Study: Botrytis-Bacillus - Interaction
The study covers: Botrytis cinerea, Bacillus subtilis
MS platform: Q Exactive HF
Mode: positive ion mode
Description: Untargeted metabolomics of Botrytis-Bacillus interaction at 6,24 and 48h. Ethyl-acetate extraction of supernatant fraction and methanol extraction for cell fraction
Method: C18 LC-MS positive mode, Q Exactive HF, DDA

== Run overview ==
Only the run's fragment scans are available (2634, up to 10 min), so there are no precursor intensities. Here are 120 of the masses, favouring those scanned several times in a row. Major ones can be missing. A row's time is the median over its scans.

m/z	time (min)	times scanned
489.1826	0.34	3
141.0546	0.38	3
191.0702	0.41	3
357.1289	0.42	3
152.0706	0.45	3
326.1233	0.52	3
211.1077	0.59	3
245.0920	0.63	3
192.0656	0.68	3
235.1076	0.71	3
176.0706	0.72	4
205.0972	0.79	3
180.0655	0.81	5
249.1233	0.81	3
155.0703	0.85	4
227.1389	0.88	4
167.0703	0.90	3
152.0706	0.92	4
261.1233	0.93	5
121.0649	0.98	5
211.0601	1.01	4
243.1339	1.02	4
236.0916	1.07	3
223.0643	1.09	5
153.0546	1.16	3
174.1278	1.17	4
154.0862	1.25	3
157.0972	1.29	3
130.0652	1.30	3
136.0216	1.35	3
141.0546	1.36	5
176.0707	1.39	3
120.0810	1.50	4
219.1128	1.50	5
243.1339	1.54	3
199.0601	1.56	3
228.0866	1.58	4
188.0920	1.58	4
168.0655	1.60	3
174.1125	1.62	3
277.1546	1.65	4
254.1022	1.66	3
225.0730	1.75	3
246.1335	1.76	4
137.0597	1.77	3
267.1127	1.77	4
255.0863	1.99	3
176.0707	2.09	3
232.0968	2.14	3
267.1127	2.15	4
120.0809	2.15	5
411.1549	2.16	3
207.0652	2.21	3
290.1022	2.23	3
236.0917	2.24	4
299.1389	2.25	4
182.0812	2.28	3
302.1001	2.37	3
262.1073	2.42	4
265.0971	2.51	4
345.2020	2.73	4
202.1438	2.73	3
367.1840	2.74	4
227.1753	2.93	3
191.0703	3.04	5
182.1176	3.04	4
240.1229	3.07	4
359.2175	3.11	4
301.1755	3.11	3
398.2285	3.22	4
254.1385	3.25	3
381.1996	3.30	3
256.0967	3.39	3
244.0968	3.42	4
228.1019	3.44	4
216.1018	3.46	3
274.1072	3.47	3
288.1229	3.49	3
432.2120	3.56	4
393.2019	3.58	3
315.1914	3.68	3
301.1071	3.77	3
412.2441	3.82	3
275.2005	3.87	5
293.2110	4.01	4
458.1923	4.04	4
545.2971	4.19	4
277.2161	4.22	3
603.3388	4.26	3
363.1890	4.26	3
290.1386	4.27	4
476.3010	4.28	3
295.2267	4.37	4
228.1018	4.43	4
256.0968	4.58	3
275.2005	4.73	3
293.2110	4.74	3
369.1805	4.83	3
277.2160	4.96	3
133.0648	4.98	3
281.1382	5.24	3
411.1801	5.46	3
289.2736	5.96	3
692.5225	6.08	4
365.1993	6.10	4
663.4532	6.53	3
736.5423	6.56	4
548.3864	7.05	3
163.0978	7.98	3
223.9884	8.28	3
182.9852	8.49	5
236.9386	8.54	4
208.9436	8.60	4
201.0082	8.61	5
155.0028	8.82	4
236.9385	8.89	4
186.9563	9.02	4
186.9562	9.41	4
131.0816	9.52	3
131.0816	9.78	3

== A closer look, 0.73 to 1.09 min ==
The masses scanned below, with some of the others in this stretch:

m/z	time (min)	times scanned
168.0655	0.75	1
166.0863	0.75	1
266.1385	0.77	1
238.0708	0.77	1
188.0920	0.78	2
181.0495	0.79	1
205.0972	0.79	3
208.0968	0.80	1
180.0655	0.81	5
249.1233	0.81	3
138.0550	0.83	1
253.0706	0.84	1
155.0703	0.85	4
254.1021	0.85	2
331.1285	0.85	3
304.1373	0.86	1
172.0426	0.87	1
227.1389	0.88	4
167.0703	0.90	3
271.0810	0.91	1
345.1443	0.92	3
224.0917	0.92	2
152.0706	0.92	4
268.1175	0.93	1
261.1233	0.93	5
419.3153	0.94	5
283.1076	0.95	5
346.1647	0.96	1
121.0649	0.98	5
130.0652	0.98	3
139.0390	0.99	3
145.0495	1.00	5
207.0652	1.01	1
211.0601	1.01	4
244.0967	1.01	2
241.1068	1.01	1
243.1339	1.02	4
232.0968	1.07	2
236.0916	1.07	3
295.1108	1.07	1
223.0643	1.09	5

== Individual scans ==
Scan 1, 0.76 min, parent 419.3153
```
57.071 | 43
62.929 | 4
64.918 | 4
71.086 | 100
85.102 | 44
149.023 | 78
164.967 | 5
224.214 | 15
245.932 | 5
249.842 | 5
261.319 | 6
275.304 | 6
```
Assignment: Likely formula C26H42O4 ([M+H]+, ion C26H43O4+). Estimated probability 0.96. Class: Benzene and substituted derivatives.
Annotated peaks:
- 57.071: C4H9+
- 71.086: C5H11+
- 85.102: C6H13+
- 149.023: C8H5O3+

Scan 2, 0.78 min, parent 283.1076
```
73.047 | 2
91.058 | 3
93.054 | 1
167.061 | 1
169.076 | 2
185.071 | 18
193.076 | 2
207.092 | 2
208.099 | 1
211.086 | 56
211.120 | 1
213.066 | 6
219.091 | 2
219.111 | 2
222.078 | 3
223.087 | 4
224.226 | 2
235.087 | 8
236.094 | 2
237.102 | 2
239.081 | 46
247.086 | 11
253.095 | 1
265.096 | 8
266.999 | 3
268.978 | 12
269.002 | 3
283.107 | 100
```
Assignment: Likely formula C16H14N2O3 ([M+H]+, ion C16H15N2O3+). Estimated probability 0.86.
Annotated peaks:
- 185.071: C11H9N2O+ (C5H6O2 lost)
- 211.086: C13H11N2O+ (C3H4O2 lost)
- 213.066: C12H9N2O2+ (C4H6O lost)
- 223.087: C14H11N2O+ (C2H4O2 lost)
- 235.087: C15H11N2O+ (CH4O2 lost)
- 239.081: C14H11N2O2+ (C2H4O lost)
- 283.107: C16H15N2O3+ precursor

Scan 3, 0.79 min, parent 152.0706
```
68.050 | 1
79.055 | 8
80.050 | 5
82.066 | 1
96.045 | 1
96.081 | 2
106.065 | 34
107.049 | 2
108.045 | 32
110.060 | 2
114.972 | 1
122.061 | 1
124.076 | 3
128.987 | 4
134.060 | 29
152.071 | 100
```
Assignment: Composition C8H10NO2+; not identified further. Estimated probability 1.00.
Annotated peaks:
- 79.055: C6H7+ (C2H3NO2 lost)
- 80.050: C5H6N+ (C3H4O2 lost)
- 96.081: C6H10N+ (C2O2 lost)
- 106.065: C7H8N+ (CH2O2 lost)
- 107.049: C7H7O+ (CH3NO lost)
- 108.045: C6H6NO+ (C2H4O lost)
- 110.060: C6H8NO+ (C2H2O lost)
- 124.076: C7H10NO+ (CO lost)
- 134.060: C8H8NO+ (H2O lost)
- 152.071: C8H10NO2+ precursor

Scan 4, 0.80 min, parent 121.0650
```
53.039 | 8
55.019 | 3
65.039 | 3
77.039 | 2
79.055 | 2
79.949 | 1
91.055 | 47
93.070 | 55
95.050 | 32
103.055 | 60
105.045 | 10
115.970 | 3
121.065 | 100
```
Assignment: Composition C8H9O+; not identified further. Estimated probability 1.00.
Annotated peaks:
- 53.039: C4H5+ (C4H4O lost)
- 55.019: C3H3O+ (C5H6 lost)
- 65.039: C5H5+ (C3H4O lost)
- 91.055: C7H7+ (CH2O lost)
- 93.070: C7H9+ (CO lost)
- 95.050: C6H7O+ (C2H2 lost)
- 103.055: C8H7+ (H2O lost)
- 121.065: C8H9O+ precursor

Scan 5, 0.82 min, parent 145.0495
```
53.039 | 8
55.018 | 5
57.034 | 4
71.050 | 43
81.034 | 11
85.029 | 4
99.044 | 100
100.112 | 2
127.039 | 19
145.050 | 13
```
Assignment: Composition C6H9O4+; not identified further. Possibly formed in the source. Estimated probability 1.00.
Annotated peaks:
- 53.039: C4H5+ (C2H4O4 lost)
- 55.018: C3H3O+ (C3H6O3 lost)
- 57.034: C3H5O+ (C3H4O3 lost)
- 71.050: C4H7O+ (C2H2O3 lost)
- 81.034: C5H5O+ (CH2O2 + H2O lost)
- 99.044: C5H7O2+ (CH2O2 lost)
- 127.039: C6H7O3+ (H2O lost)
- 145.050: C6H9O4+ precursor

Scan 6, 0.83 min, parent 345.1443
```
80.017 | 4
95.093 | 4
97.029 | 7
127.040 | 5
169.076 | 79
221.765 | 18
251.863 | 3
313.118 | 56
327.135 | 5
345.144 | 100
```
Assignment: Likely formula C18H20N2O5 ([M+H]+, ion C18H21N2O5+). Estimated probability 0.87.
Annotated peaks:
- 97.029: C5H5O2+
- 127.040: C6H7O3+
- 169.076: C11H9N2+
- 313.118: C17H17N2O4+ (CH4O lost)
- 327.135: C18H19N2O4+ (H2O lost)
- 345.144: C18H21N2O5+ precursor

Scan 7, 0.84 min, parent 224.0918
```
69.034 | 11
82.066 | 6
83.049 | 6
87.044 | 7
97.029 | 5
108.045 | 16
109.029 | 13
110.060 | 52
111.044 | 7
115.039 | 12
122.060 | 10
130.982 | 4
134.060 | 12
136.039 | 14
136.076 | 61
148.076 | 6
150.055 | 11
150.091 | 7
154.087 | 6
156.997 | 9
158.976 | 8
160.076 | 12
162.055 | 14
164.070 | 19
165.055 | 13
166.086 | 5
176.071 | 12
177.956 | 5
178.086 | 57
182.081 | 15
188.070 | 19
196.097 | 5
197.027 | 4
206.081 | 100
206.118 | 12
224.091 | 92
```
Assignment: Likely formula C11H13NO4 ([M+H]+, ion C11H14NO4+). Estimated probability 0.84.
Annotated peaks:
- 69.034: C4H5O+
- 82.066: C5H8N+
- 83.049: C5H7O+
- 87.044: C4H7O2+
- 97.029: C5H5O2+
- 108.045: C6H6NO+
- 109.029: C6H5O2+
- 110.060: C6H8NO+
- 111.044: C6H7O2+
- 115.039: C5H7O3+
- 122.060: C7H8NO+
- 134.060: C8H8NO+ (C3H6O3 lost)
- 136.039: C7H6NO2+ (C4H8O2 lost)
- 136.076: C8H10NO+ (C3H4O3 lost)
- 148.076: C9H10NO+ (C2H4O3 lost)
- 150.055: C8H8NO2+ (C3H6O2 lost)
- 150.091: C9H12NO+ (C2H2O3 lost)
- 154.087: C8H12NO2+ (C3H2O2 lost)
- 160.076: C10H10NO+ (CH2O2 + H2O lost)
- 162.055: C9H8NO2+ (C2H6O2 lost)
- 164.070: C9H10NO2+ (C2H4O2 lost)
- 165.055: C9H9O3+ (C2H5NO lost)
- 166.086: C9H12NO2+ (C2H2O2 lost)
- 176.071: C10H10NO2+ (CH4O2 lost)
- 178.086: C10H12NO2+ (CH2O2 lost)
- 182.081: C9H12NO3+ (C2H2O lost)
- 196.097: C10H14NO3+ (CO lost)
- 206.081: C11H12NO3+ (H2O lost)
- 224.091: C11H14NO4+ precursor

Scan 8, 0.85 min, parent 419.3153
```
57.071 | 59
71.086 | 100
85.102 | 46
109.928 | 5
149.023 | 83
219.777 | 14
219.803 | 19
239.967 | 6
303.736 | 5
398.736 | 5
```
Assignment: Likely formula C26H42O4 ([M+H]+, ion C26H43O4+). Estimated probability 0.96. Class: Benzene and substituted derivatives.
Annotated peaks:
- 57.071: C4H9+
- 71.086: C5H11+
- 85.102: C6H13+
- 149.023: C8H5O3+

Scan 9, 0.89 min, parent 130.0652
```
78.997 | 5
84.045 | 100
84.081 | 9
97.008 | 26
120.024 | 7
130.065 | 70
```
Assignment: Ion formula probably C9H8N+. Much of the strong signal is not assigned to this ion.

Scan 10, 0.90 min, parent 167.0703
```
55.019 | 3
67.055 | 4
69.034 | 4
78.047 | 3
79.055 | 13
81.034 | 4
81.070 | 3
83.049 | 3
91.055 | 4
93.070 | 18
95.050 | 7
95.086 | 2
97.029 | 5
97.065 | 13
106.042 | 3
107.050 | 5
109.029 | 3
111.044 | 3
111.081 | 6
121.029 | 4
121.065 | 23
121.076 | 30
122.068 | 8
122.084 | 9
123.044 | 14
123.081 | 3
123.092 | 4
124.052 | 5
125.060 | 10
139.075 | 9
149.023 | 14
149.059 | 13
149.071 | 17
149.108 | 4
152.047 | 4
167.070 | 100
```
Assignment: Composition C9H11O3+; not identified further. Estimated probability 1.00.
Annotated peaks:
- 55.019: C3H3O+
- 67.055: C5H7+
- 69.034: C4H5O+ (C5H6O2 lost)
- 78.047: C6H6+•
- 79.055: C6H7+ (C3H4O3 lost)
- 81.034: C5H5O+ (C4H6O2 lost)
- 81.070: C6H9+ (C3H2O3 lost)
- 83.049: C5H7O+ (C4H4O2 lost)
- 91.055: C7H7+ (C2H4O3 lost)
- 93.070: C7H9+ (C2H2O3 lost)
- 95.050: C6H7O+ (C3H4O2 lost)
- 95.086: C7H11+ (C2O3 lost)
- 97.029: C5H5O2+ (C4H6O lost)
- 97.065: C6H9O+ (C3H2O2 lost)
- 106.042: C7H6O+•
- 107.050: C7H7O+ (C2H4O2 lost)
- 109.029: C6H5O2+ (C3H6O lost)
- 111.044: C6H7O2+ (C3H4O lost)
- 111.081: C7H11O+ (C2O2 lost)
- 121.029: C7H5O2+ (C2H6O lost)
- 121.065: C8H9O+ (CH2O2 lost)
- 123.044: C7H7O2+ (C2H4O lost)
- 123.081: C8H11O+ (CO2 lost)
- 124.052: C7H8O2+•
- 125.060: C7H9O2+ (C2H2O lost)
- 139.075: C8H11O2+ (CO lost)
- 149.059: C9H9O2+ (H2O lost)
- 152.047: C8H8O3+•
- 167.070: C9H11O3+ precursor

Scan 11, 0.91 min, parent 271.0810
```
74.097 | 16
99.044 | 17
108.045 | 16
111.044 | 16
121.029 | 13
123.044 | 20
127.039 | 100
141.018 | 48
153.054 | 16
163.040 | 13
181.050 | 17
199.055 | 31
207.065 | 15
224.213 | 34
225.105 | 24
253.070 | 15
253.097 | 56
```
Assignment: Ion formula probably C12H15O7+. Estimated probability 0.61.
Annotated peaks:
- 99.044: C5H7O2+
- 111.044: C6H7O2+
- 121.029: C7H5O2+
- 123.044: C7H7O2+
- 127.039: C6H7O3+
- 141.018: C6H5O4+
- 153.054: C8H9O3+
- 163.040: C9H7O3+
- 181.050: C9H9O4+ (C3H6O3 lost)
- 207.065: C11H11O4+ (CH2O2 + H2O lost)

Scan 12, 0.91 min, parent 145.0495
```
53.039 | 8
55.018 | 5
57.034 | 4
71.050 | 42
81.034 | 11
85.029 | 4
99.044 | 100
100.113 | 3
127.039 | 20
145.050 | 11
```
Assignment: Composition C6H9O4+; not identified further. Possibly formed in the source. Estimated probability 1.00.
Annotated peaks:
- 53.039: C4H5+ (C2H4O4 lost)
- 55.018: C3H3O+ (C3H6O3 lost)
- 71.050: C4H7O+ (C2H2O3 lost)
- 81.034: C5H5O+ (CH2O2 + H2O lost)
- 99.044: C5H7O2+ (CH2O2 lost)
- 127.039: C6H7O3+ (H2O lost)
- 145.050: C6H9O4+ precursor

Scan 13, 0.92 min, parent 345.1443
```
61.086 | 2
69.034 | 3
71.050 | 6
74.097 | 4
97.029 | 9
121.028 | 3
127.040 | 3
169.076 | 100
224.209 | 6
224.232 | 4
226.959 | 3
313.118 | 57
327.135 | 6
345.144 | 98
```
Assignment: Likely formula C18H20N2O5 ([M+H]+, ion C18H21N2O5+). Estimated probability 0.88.
Annotated peaks:
- 71.050: C4H7O+
- 74.097: C4H12N+
- 97.029: C5H5O2+
- 169.076: C11H9N2+
- 313.118: C17H17N2O4+ (CH4O lost)
- 327.135: C18H19N2O4+ (H2O lost)
- 345.144: C18H21N2O5+ precursor

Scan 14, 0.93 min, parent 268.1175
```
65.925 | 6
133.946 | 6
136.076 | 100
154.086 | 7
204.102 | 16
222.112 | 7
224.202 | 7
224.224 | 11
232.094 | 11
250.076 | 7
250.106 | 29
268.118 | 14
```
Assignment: Ion formula probably C13H18NO5+. Estimated probability 0.51.
Annotated peaks:
- 136.076: C8H10NO+
- 154.086: C8H12NO2+
- 204.102: C12H14NO2+ (CH2O2 + H2O lost)
- 222.112: C12H16NO3+ (CH2O2 lost)
- 268.118: C13H18NO5+ precursor

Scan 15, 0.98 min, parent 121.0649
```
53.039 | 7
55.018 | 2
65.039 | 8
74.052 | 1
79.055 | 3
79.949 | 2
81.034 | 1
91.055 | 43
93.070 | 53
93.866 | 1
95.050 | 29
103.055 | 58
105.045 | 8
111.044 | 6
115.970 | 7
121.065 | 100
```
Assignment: Composition C8H9O+; not identified further. Estimated probability 1.00. Class: Benzene and substituted derivatives.
Annotated peaks:
- 53.039: C4H5+ (C4H4O lost)
- 65.039: C5H5+ (C3H4O lost)
- 79.055: C6H7+ (C2H2O lost)
- 91.055: C7H7+ (CH2O lost)
- 93.070: C7H9+ (CO lost)
- 95.050: C6H7O+ (C2H2 lost)
- 103.055: C8H7+ (H2O lost)
- 121.065: C8H9O+ precursor

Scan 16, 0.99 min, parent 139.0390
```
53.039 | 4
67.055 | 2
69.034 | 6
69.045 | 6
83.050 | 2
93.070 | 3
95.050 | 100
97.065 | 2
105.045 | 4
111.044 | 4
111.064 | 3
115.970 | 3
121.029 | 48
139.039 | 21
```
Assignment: Likely formula C7H6O3 ([M+H]+, ion C7H7O3+). Estimated probability 0.96. Class: Benzene and substituted derivatives.
Annotated peaks:
- 69.034: C4H5O+ (C3H2O2 lost)
- 95.050: C6H7O+ (CO2 lost)
- 111.044: C6H7O2+ (CO lost)
- 121.029: C7H5O2+ (H2O lost)
- 139.039: C7H7O3+ precursor
Chance of each structure for C7H6O3 [M+H]+:
- 4-Hydroxybenzoic acid, O=C(O)c1ccc(O)cc1: 0.39
- 3-hydroxybenzoic acid, O=C(O)c1cccc(O)c1: 0.12
- Salicylic acid, O=C(O)c1ccccc1O: 0.03
- none of these: 0.46

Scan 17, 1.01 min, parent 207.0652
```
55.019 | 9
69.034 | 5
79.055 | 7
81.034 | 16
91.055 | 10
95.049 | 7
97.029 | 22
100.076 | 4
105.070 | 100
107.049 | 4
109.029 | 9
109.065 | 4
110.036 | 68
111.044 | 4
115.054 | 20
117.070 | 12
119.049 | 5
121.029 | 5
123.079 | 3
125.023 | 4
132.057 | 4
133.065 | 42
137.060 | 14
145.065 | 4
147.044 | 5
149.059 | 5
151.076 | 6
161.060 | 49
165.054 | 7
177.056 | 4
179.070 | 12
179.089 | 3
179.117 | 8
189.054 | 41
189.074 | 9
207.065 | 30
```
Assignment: Composition C11H11O4+; not identified further. Estimated probability 1.00.
Annotated peaks:
- 55.019: C3H3O+
- 69.034: C4H5O+
- 79.055: C6H7+
- 81.034: C5H5O+
- 91.055: C7H7+
- 95.049: C6H7O+
- 97.029: C5H5O2+
- 105.070: C8H9+
- 107.049: C7H7O+
- 109.029: C6H5O2+ (C5H6O2 lost)
- 110.036: C6H6O2+•
- 111.044: C6H7O2+ (C5H4O2 lost)
- 115.054: C9H7+ (C2H4O4 lost)
- 117.070: C9H9+ (C2H2O4 lost)
- 119.049: C8H7O+ (C3H4O3 lost)
- 121.029: C7H5O2+ (C4H6O2 lost)
- 125.023: C6H5O3+ (C5H6O lost)
- 133.065: C9H9O+ (C2H2O3 lost)
- 137.060: C8H9O2+ (C3H2O2 lost)
- 147.044: C9H7O2+ (C2H4O2 lost)
- 149.059: C9H9O2+ (C2H2O2 lost)
- 151.076: C9H11O2+ (C2O2 lost)
- 161.060: C10H9O2+ (CH2O2 lost)
- 177.056: C10H9O3+ (CH2O lost)
- 189.054: C11H9O3+ (H2O lost)
- 207.065: C11H11O4+ precursor

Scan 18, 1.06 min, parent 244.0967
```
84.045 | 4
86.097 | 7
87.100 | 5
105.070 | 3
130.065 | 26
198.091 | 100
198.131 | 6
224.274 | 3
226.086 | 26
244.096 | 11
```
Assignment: Likely formula C14H13NO3 ([M+H]+, ion C14H14NO3+). Estimated probability 0.88.
Annotated peaks:
- 130.065: C9H8N+
- 198.091: C13H12NO+ (CH2O2 lost)
- 226.086: C14H12NO2+ (H2O lost)
- 244.096: C14H14NO3+ precursor
Chance of each structure for C14H13NO3 [M+H]+:
- O=C(Cc1c[nH]c2ccccc12)OCC#CCO (in silico): 0.14
- 6-(1H-indol-3-yl)-4,5-dioxohexanal, O=CCCC(=O)C(=O)Cc1c[nH]c2ccccc12: 0.06
- none of these: 0.80

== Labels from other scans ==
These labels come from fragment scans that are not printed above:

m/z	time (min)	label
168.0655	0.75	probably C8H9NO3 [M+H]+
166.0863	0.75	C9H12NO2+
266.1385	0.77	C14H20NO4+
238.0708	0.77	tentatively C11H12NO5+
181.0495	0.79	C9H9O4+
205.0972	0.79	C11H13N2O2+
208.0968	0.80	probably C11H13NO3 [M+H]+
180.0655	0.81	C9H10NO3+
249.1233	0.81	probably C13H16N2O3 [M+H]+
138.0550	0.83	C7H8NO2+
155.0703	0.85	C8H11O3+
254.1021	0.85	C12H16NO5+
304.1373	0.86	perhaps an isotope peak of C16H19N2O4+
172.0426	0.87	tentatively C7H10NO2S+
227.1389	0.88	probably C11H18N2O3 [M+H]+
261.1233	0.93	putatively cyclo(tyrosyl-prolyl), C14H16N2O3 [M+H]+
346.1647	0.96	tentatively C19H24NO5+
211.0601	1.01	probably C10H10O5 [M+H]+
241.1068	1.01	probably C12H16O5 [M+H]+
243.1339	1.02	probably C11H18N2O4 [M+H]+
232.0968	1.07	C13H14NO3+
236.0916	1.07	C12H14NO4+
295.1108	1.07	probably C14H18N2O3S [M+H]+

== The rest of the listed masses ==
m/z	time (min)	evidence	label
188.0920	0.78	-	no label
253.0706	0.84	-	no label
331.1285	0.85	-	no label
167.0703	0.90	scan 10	C9H11O3+
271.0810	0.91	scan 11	tentatively C12H15O7+
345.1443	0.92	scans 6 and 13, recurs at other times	probably C18H20N2O5 [M+H]+ (perhaps background, or a peak's tail)
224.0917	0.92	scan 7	probably C11H13NO4 [M+H]+
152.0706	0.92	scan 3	C8H10NO2+
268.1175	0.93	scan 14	tentatively C13H18NO5+
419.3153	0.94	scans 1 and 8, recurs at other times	probably C26H42O4 [M+H]+ (perhaps background, or a peak's tail)
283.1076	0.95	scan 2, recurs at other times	probably C16H14N2O3 [M+H]+ (perhaps background, or a peak's tail)
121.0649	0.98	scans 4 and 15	C8H9O+
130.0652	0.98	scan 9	tentatively C9H8N+ (the spectrum may be mixed)
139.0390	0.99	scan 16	probably C7H6O3 [M+H]+
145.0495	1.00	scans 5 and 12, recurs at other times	C6H9O4+ (perhaps background, or a peak's tail)
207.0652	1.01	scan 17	C11H11O4+
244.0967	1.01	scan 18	probably C14H13NO3 [M+H]+
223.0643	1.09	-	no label